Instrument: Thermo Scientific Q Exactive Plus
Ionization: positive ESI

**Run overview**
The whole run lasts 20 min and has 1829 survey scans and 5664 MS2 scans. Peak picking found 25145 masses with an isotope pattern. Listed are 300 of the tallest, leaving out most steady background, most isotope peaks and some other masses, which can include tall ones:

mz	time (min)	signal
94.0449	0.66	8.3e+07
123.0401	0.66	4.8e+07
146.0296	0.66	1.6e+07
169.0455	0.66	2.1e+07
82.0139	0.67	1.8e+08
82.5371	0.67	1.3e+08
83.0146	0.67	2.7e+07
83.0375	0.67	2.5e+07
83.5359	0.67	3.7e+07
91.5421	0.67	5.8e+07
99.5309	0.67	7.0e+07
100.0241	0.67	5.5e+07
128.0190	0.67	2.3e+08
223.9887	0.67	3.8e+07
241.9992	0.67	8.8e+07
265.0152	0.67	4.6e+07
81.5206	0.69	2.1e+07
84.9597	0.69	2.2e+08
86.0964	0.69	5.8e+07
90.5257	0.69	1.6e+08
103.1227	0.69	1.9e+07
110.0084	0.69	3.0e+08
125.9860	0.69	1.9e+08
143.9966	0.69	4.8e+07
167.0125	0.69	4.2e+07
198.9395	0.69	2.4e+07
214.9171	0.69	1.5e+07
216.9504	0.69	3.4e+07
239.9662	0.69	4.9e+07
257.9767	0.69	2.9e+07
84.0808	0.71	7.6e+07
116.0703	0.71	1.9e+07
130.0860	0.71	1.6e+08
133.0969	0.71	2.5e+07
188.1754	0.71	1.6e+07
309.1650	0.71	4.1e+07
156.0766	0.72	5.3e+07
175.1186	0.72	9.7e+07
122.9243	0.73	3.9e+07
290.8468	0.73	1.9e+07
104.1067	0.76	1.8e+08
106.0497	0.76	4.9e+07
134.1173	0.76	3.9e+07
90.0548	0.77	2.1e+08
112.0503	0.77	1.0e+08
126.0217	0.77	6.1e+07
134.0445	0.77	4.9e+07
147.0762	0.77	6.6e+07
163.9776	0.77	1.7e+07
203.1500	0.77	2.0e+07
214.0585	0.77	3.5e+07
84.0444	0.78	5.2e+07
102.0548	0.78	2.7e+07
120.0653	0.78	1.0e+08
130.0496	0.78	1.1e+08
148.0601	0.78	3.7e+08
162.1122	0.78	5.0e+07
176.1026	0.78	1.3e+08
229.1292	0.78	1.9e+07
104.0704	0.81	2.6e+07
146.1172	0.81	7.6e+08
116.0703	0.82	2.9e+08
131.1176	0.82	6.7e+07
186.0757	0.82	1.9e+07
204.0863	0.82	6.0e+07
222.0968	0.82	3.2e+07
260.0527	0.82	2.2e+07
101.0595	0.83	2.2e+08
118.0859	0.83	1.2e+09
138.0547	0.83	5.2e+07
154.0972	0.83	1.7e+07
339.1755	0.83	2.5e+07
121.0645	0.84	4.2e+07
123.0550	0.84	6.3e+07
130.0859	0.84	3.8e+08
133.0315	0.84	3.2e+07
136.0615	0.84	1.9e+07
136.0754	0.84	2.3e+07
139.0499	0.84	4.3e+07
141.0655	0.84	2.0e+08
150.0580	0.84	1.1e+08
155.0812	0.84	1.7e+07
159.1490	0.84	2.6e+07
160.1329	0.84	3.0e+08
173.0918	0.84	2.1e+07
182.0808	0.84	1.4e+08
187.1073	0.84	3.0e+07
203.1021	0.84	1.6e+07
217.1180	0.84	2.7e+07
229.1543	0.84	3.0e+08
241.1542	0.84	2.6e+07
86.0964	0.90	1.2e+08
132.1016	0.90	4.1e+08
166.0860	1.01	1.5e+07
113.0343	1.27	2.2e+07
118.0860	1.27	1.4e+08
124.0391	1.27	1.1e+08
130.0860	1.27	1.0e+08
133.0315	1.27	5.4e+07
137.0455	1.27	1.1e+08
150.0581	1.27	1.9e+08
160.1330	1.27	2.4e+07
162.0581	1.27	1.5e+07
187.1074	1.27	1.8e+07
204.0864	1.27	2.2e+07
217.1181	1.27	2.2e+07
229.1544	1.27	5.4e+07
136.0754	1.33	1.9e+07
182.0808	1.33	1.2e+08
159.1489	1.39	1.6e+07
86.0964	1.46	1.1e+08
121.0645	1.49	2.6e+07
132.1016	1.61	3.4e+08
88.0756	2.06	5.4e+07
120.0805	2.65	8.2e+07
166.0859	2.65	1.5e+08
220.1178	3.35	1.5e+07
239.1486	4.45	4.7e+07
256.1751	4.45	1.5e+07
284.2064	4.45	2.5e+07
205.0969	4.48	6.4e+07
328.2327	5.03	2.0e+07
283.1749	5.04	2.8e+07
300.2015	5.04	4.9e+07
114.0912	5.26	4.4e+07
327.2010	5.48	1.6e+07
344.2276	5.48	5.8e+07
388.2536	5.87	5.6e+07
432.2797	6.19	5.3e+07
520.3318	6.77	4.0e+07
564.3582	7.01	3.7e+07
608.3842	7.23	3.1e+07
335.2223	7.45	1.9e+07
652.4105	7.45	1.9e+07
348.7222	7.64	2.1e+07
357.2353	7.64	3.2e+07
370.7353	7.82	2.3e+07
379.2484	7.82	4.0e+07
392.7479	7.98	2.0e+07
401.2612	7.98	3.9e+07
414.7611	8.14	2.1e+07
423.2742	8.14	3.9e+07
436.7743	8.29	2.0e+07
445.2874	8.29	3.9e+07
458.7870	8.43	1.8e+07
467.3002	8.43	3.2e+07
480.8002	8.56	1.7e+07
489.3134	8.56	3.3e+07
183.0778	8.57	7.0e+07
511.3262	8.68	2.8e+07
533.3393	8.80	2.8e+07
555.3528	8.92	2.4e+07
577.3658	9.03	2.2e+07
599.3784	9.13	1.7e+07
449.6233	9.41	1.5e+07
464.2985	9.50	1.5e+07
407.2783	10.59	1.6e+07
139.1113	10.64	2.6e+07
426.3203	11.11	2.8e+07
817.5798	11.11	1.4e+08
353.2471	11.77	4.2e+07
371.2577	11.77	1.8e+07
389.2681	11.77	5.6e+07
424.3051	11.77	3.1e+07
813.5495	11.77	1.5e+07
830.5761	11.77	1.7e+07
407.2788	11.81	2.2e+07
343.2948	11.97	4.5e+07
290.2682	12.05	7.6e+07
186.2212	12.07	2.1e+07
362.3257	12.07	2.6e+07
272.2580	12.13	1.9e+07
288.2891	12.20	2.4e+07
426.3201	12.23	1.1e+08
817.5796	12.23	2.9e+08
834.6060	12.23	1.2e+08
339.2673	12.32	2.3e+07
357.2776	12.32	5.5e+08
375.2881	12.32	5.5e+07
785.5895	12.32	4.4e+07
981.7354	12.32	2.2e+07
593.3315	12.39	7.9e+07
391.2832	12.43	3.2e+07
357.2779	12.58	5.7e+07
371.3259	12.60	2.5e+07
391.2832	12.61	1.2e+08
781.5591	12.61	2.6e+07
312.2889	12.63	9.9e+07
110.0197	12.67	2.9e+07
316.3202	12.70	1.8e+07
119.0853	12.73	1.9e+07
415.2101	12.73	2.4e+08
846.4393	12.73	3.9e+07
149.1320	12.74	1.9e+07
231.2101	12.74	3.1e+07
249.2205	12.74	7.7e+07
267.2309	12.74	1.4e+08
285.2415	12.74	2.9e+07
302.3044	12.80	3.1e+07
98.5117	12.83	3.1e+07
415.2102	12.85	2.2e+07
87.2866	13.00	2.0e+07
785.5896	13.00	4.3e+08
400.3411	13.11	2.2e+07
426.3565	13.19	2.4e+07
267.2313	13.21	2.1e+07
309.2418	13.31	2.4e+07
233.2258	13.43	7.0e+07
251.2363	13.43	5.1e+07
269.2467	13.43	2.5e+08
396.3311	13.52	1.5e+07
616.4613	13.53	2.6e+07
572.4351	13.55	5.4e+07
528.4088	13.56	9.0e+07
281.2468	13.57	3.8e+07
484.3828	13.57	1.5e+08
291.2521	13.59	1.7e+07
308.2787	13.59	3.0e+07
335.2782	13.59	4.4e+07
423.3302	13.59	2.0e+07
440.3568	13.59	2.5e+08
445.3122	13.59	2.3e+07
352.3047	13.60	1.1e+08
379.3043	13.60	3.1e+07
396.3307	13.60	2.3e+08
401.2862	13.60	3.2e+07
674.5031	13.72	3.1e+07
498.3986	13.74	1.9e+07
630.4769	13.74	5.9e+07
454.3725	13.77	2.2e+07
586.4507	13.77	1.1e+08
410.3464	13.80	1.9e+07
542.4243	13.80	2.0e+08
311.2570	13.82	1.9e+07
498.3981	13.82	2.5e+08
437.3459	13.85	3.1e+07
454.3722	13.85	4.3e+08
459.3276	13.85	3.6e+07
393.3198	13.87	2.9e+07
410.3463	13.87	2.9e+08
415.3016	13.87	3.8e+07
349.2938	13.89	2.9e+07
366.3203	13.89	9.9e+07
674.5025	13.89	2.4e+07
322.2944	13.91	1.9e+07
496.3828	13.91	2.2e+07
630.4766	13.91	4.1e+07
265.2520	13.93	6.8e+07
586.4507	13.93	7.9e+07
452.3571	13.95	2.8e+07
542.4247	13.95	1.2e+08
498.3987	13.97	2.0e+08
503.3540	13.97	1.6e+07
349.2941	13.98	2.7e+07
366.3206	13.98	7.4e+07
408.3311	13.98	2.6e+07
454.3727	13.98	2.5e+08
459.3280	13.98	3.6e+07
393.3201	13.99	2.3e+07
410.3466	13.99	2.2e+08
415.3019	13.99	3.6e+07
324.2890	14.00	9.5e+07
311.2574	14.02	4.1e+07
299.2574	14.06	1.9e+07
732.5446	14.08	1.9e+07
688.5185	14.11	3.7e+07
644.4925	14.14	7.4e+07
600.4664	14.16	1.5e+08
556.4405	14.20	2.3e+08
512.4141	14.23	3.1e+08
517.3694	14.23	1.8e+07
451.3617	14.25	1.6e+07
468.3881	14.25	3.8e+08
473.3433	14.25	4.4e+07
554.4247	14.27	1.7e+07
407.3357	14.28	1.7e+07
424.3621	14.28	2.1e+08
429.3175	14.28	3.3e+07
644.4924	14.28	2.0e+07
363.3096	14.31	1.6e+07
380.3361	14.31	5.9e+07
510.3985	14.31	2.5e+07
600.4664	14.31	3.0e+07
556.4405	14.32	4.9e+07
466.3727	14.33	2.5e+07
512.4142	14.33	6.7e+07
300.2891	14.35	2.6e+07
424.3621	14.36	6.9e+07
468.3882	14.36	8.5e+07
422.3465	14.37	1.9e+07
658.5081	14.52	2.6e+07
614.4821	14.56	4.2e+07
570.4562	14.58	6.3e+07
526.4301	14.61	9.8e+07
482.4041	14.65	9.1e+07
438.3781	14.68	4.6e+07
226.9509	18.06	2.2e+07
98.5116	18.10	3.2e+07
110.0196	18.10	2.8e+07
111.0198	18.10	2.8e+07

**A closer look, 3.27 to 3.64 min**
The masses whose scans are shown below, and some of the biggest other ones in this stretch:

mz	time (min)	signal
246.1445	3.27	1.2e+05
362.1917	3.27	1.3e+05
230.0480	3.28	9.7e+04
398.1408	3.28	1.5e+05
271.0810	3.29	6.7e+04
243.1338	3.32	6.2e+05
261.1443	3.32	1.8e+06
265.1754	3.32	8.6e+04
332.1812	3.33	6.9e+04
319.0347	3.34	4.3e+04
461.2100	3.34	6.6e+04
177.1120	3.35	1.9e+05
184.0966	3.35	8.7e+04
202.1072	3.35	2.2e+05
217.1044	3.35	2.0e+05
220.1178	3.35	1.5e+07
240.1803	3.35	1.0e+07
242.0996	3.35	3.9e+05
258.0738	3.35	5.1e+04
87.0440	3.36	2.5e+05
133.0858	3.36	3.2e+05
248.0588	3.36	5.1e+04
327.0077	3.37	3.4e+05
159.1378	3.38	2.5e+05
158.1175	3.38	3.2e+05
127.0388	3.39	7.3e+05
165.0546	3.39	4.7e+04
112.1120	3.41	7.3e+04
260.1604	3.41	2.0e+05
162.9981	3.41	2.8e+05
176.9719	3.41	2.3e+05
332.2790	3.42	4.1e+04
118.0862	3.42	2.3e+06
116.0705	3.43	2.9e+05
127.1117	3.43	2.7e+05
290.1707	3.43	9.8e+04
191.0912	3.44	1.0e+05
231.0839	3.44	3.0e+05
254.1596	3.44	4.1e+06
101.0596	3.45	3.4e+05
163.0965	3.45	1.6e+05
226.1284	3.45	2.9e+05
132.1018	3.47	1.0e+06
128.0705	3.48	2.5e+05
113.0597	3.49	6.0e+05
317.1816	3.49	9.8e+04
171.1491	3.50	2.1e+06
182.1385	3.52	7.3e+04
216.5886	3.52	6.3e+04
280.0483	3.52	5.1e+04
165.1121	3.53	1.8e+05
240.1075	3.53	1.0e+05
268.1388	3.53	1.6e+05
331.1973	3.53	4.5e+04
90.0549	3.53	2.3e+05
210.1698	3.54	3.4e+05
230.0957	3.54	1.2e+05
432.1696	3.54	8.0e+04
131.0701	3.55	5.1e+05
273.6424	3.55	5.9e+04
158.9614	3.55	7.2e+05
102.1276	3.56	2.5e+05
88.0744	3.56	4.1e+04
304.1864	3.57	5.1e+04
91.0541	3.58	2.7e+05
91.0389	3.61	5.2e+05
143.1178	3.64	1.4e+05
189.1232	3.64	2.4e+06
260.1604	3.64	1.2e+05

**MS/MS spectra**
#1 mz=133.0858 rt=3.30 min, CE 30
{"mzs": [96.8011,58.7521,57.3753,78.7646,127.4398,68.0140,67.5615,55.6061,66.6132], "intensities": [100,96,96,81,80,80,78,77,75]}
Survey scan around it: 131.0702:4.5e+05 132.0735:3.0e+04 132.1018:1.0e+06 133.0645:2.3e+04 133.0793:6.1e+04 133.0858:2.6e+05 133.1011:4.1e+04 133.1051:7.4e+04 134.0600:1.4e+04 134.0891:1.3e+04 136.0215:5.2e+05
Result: Best ion formula, uncertain: C6H13O3+. This scan alone may not settle the call. Some main peaks are unassigned, so the spectrum may be mixed.

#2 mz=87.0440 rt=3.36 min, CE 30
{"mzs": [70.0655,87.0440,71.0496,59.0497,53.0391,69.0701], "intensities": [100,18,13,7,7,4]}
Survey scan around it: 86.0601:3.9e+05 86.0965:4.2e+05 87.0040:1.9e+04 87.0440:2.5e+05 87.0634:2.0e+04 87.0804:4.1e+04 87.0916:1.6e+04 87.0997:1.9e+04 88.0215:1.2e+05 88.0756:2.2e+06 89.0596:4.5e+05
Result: Fragments with one fitting formula: 71.0496 C4H7O+, 59.0497 C3H7O+, 53.0391 C4H5+. Formula: undetermined. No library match.

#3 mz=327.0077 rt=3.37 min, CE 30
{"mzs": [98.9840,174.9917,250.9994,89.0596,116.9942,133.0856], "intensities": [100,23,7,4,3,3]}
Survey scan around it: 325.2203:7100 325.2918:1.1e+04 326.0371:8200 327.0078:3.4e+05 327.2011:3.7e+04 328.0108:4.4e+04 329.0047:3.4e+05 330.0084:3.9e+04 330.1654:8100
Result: Best ion formula, uncertain: C9H19Cl3O4P+.

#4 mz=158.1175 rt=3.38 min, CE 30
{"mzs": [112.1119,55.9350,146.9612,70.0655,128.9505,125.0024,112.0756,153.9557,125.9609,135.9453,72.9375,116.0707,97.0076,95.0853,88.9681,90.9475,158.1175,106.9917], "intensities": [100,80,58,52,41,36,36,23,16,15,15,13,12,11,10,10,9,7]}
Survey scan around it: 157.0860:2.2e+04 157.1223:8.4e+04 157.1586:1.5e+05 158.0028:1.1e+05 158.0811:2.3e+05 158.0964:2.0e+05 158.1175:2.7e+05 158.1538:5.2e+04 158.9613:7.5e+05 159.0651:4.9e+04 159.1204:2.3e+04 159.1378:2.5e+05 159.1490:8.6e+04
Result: Likely formula C8H15NO2 ([M+H]+, ion C8H16NO2+). The spectrum may be mixed.

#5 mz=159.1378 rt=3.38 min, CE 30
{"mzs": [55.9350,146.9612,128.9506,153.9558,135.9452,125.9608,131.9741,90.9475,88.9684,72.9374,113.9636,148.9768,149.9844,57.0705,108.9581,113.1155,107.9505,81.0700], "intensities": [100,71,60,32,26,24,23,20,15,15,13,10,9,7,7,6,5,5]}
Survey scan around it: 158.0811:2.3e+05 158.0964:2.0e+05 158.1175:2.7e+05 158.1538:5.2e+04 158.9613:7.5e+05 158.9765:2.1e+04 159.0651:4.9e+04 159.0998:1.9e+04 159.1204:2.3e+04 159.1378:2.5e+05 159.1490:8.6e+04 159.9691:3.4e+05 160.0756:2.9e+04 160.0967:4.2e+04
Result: Best ion formula, uncertain: C9H19O2+. Possibly formed in the source. Some main peaks are unassigned, so the spectrum may be mixed. The spectrum may be mixed.

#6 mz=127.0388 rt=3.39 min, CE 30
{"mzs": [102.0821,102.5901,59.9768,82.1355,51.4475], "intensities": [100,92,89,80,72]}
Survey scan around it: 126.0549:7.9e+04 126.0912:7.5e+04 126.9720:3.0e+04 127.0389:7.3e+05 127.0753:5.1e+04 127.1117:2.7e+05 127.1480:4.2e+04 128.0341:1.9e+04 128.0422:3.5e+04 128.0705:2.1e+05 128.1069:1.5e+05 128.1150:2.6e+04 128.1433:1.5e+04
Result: Composition C6H7O3+; not identified further. Possibly formed in the source. Some main peaks are unassigned, so the spectrum may be mixed.

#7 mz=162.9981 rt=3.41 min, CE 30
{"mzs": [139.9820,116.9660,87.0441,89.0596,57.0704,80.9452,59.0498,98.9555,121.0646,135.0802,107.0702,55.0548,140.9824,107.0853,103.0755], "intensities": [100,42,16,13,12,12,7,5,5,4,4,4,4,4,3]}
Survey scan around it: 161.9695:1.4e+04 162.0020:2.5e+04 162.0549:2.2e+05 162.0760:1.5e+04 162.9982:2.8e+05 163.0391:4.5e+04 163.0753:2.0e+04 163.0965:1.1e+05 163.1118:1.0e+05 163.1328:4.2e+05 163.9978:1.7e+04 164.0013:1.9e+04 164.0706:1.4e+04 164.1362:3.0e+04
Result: Likely inorganic or metal-containing ion. The spectrum may be mixed.

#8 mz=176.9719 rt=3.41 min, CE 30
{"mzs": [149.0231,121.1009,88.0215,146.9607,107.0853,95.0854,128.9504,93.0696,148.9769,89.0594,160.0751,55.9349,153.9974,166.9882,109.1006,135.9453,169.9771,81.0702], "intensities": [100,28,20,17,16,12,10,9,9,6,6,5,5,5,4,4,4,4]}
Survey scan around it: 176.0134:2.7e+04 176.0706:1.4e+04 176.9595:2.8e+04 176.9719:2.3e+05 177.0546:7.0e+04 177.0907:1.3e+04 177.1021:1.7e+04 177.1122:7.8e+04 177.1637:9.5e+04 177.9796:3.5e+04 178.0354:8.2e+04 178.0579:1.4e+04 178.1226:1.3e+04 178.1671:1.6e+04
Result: Likely inorganic or metal-containing ion. This scan alone may not settle the call. The spectrum may be mixed.

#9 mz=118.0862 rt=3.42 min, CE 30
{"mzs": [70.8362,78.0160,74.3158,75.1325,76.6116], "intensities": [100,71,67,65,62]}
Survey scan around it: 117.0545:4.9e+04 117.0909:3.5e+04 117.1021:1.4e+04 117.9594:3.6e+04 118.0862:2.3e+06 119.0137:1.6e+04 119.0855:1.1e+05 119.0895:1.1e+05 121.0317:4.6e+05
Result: Best ion formula, uncertain: C5H12NO2+. This scan alone may not settle the call. Some main peaks are unassigned, so the spectrum may be mixed.

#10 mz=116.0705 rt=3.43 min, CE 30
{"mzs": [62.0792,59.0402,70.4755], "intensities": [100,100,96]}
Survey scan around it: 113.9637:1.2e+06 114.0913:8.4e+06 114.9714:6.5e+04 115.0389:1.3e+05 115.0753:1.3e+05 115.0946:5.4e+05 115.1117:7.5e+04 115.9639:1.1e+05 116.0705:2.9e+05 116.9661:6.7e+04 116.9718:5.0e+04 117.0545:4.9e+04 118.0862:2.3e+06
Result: Best ion formula, uncertain: C5H10NO2+. This scan alone may not settle the call. Some main peaks are unassigned, so the spectrum may be mixed.

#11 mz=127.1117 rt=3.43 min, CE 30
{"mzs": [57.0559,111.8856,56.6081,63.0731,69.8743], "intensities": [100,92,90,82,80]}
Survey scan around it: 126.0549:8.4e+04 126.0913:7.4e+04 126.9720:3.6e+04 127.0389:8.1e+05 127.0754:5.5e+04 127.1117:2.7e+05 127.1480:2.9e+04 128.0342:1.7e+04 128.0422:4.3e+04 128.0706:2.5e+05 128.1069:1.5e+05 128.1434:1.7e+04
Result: Best ion formula, uncertain: C8H15O+. Some main peaks are unassigned, so the spectrum may be mixed. The spectrum may be mixed.

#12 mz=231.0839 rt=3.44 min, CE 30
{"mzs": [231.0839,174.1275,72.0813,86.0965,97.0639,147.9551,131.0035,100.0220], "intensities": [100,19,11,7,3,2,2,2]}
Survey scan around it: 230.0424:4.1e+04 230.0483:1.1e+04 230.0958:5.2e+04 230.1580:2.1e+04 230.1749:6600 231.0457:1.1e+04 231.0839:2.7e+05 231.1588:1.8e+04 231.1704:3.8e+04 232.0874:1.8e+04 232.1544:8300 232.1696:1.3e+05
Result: Fragments with one fitting formula: 72.0813 C4H10N+. Formula: undetermined. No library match.

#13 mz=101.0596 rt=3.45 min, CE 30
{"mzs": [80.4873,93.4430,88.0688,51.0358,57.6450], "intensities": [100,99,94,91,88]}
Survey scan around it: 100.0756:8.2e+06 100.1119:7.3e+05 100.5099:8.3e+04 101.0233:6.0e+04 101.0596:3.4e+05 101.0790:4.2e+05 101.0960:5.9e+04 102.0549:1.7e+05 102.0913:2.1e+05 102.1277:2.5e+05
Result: Best ion formula, uncertain: C5H9O2+. This scan alone may not settle the call. Some main peaks are unassigned, so the spectrum may be mixed. The spectrum may be mixed.

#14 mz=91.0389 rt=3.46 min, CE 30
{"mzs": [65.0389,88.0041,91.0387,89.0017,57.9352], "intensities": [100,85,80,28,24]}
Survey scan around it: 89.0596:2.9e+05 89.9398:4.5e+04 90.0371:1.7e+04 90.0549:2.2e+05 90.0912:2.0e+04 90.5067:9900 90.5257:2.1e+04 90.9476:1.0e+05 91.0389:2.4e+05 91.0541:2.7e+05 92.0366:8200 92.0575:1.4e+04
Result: Best ion formula, uncertain: C3H7O3+. The spectrum may be mixed.

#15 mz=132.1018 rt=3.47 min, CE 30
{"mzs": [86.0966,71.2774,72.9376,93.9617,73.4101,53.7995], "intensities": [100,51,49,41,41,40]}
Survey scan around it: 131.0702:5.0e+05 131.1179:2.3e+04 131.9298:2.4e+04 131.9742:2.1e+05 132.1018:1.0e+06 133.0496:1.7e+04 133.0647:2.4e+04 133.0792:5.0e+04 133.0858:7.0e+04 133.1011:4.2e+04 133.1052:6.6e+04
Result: Likely formula C6H13NO2 ([M+H]+, ion C6H14NO2+). Some main peaks are unassigned, so the spectrum may be mixed.

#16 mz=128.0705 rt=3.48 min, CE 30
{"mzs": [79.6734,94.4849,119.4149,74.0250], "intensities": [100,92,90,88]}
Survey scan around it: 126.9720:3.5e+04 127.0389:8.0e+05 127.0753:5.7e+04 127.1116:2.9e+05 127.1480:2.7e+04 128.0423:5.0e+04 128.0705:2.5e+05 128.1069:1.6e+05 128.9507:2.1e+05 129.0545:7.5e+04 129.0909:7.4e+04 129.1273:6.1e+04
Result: Best ion formula, uncertain: C6H10NO2+. Another ion of the same compound would help confirm this. Some main peaks are unassigned, so the spectrum may be mixed. The spectrum may be mixed.

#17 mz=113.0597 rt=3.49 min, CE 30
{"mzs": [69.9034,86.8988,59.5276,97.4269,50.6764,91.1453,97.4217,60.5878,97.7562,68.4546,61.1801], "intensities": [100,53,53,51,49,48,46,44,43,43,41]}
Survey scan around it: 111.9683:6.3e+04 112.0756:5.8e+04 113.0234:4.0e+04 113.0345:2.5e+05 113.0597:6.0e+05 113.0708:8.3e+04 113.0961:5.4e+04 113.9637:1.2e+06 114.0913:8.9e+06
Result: Best ion formula, uncertain: C6H9O2+. Another ion of the same compound would help confirm this. Some main peaks are unassigned, so the spectrum may be mixed.

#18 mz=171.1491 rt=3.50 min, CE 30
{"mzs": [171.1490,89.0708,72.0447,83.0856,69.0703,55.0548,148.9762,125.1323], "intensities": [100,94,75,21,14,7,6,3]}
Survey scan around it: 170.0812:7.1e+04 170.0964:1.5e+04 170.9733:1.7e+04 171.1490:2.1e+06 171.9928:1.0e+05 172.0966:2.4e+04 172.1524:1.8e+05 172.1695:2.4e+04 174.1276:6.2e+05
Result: Likely formula C9H18N2O ([M+H]+, ion C9H19N2O+).
Possible structures for C9H18N2O [M+H]+ (probability):
- 28% 3-Cyclohexyl-1,1-dimethylurea, CN(C)C(=O)NC1CCCCC1
- 72% not listed
Peak assignments:
- 55.0548 C4H7+ (C5H12N2O lost)
- 69.0703 C5H9+ (C4H10N2O lost)
- 72.0447 C3H6NO+ (C6H13N lost)
- 83.0856 C6H11+ (C3H8N2O lost)
- 89.0708 C3H9N2O+ (C6H10 lost)
- 171.1490 C9H19N2O+ (precursor)

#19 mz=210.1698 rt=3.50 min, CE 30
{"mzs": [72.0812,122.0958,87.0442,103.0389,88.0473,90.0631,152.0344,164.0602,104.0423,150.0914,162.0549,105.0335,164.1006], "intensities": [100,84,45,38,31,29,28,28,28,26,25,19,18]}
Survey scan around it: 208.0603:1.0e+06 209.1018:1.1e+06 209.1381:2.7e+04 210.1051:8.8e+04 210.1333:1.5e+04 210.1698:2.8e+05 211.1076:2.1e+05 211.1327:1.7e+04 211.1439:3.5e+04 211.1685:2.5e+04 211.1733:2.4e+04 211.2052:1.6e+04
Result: Formula: undetermined. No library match.

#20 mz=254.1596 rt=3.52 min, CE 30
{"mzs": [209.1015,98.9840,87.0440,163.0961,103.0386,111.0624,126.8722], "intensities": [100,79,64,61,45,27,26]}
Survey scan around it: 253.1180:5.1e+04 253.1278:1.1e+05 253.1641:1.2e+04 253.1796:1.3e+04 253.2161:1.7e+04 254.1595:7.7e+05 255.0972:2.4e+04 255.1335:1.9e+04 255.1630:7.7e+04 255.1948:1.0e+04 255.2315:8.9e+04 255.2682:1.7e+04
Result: Composition C10H24NO6+; not identified further.
Peak assignments:
- 87.0440 C4H7O2+
- 103.0386 C4H7O3+
- 163.0961 C7H15O4+ (C3H9NO2 lost)
- 209.1015 C8H17O6+ (C2H7N lost)

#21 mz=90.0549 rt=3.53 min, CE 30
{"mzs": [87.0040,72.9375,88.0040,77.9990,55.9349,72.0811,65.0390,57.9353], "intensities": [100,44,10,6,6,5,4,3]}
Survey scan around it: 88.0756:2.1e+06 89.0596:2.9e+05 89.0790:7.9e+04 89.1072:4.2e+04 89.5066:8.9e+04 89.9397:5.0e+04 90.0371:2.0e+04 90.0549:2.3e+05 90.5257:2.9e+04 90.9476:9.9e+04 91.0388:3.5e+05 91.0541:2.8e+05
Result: Composition C3H8NO2+; not identified further. Some main peaks are unassigned, so the spectrum may be mixed. The spectrum may be mixed.

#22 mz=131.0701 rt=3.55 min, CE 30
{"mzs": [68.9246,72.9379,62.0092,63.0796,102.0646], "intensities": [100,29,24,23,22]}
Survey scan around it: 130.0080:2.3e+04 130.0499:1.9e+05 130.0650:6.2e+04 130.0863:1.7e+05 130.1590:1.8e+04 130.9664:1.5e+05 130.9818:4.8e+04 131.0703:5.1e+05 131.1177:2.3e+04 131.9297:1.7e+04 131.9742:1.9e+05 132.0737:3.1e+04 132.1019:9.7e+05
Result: Best ion formula, uncertain: C6H11O3+. Some main peaks are unassigned, so the spectrum may be mixed.

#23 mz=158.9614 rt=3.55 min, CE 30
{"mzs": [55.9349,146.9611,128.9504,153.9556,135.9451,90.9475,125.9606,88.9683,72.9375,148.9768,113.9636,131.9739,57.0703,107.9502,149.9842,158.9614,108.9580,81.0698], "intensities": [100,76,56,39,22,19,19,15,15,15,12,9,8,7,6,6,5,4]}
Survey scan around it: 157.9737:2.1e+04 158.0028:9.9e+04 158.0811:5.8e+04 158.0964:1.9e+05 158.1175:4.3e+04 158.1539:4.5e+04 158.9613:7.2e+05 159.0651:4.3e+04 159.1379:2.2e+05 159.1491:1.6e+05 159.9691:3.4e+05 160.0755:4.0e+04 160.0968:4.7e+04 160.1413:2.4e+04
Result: Likely salt cluster ion.

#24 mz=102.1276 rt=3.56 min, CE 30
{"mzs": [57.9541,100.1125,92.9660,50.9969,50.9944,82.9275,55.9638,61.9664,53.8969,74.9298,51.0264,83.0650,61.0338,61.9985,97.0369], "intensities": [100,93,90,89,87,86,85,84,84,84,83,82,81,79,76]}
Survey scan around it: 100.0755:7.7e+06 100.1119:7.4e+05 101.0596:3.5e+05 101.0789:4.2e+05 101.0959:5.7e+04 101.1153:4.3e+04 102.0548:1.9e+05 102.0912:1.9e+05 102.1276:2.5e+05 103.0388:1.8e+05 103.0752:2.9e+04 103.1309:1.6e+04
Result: Best ion formula, uncertain: C6H16N+. Some main peaks are unassigned, so the spectrum may be mixed. The spectrum may be mixed.

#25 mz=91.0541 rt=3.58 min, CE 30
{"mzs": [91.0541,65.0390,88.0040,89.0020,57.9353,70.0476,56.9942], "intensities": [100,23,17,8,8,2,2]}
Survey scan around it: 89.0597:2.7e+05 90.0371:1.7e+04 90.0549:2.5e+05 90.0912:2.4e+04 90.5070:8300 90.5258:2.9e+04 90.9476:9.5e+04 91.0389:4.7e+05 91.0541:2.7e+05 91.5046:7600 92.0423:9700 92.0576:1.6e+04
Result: Best ion formula, uncertain: C7H7+. The spectrum may be mixed.

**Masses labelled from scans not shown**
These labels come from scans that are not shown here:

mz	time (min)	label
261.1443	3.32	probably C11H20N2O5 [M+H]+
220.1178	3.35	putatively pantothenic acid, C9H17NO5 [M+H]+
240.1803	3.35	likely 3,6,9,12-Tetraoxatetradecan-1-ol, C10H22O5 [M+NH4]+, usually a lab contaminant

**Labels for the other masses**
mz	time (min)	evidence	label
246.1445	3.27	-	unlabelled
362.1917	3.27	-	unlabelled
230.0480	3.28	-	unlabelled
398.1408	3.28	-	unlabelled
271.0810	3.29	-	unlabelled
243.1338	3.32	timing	probably [M+H-H2O]+ of the molecule that gives 261.1443 (C11H20N2O5)
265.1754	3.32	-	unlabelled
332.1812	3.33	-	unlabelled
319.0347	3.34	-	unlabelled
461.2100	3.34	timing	probably [2M+Na]+ of the molecule that gives 220.1178 (putatively pantothenic acid)
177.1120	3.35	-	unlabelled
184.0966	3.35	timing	probably [M+H-2H2O]+ of the molecule that gives 220.1178 (putatively pantothenic acid)
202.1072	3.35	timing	probably [M+H-H2O]+ of the molecule that gives 220.1178 (putatively pantothenic acid)
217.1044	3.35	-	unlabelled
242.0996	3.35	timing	probably [M+Na]+ of the molecule that gives 220.1178 (putatively pantothenic acid)
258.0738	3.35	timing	probably [M+K]+ of the molecule that gives 220.1178 (putatively pantothenic acid)
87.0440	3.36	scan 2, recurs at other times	unlabelled (perhaps background, or a peak's tail)
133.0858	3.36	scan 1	tentatively C6H13O3+ (the spectrum may be mixed)
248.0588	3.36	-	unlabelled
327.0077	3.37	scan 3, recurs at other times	tentatively C9H19Cl3O4P+ (perhaps background, or a peak's tail)
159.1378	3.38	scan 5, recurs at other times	tentatively C9H19O2+ (the spectrum may be mixed) (perhaps background, or a peak's tail)
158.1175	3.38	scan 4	probably C8H15NO2 [M+H]+ (the spectrum may be mixed)
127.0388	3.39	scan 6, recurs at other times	probably C6H7O3+ (the spectrum may be mixed) (perhaps background, or a peak's tail)
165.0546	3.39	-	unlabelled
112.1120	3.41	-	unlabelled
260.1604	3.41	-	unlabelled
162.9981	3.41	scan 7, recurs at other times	probably an inorganic or metal-containing ion (perhaps background, or a peak's tail)
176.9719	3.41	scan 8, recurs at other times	probably an inorganic or metal-containing ion (perhaps background, or a peak's tail)
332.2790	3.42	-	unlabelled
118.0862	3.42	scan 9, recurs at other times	tentatively C5H12NO2+ (the spectrum may be mixed) (perhaps background, or a peak's tail)
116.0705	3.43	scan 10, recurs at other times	tentatively C5H10NO2+ (the spectrum may be mixed) (perhaps background, or a peak's tail)
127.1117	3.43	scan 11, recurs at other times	tentatively C8H15O+ (the spectrum may be mixed) (perhaps background, or a peak's tail)
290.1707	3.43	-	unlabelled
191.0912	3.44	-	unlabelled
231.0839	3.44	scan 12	unlabelled
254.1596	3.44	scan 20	C10H24NO6+
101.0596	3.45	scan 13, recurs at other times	tentatively C5H9O2+ (the spectrum may be mixed) (perhaps background, or a peak's tail)
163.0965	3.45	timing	probably an in-source fragment of the molecule that gives 254.1596 (C10H24NO6+)
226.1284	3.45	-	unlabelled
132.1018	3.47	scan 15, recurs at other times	probably C6H13NO2 [M+H]+ (the spectrum may be mixed) (perhaps background, or a peak's tail)
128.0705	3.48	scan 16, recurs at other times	tentatively C6H10NO2+ (the spectrum may be mixed) (perhaps background, or a peak's tail)
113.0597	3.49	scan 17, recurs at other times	tentatively C6H9O2+ (the spectrum may be mixed) (perhaps background, or a peak's tail)
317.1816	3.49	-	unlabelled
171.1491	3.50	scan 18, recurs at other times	probably C9H18N2O [M+H]+ (perhaps background, or a peak's tail)
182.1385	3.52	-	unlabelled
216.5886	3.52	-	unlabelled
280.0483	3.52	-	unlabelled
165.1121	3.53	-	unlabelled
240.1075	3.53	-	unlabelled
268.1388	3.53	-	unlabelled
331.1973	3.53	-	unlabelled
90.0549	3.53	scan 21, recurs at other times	probably C3H8NO2+ (the spectrum may be mixed) (perhaps background, or a peak's tail)
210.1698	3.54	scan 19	unlabelled
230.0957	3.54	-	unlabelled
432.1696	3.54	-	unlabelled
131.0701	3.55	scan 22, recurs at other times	tentatively C6H11O3+ (the spectrum may be mixed) (perhaps background, or a peak's tail)
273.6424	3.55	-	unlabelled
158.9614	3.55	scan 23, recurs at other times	probably a salt cluster ion (perhaps background, or a peak's tail)
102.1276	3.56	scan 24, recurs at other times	tentatively C6H16N+ (the spectrum may be mixed) (perhaps background, or a peak's tail)
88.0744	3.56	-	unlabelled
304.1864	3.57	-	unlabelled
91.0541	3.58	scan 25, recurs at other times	tentatively C7H7+ (the spectrum may be mixed) (perhaps background, or a peak's tail)
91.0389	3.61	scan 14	tentatively C3H7O3+ (the spectrum may be mixed)
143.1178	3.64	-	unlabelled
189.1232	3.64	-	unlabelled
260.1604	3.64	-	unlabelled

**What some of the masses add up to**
- At 3.32 min, 2 masses probably come from one molecule, C11H20N2O5: 261.1443 [M+H]+ and 243.1338 [M+H-H2O]+.
- At 3.35 min, 6 masses probably come from one molecule, putatively pantothenic acid (C9H17NO5): 220.1178 [M+H]+, 242.0996 [M+Na]+, 258.0738 [M+K]+, 202.1072 [M+H-H2O]+, 184.0966 [M+H-2H2O]+ and 461.2100 [2M+Na]+.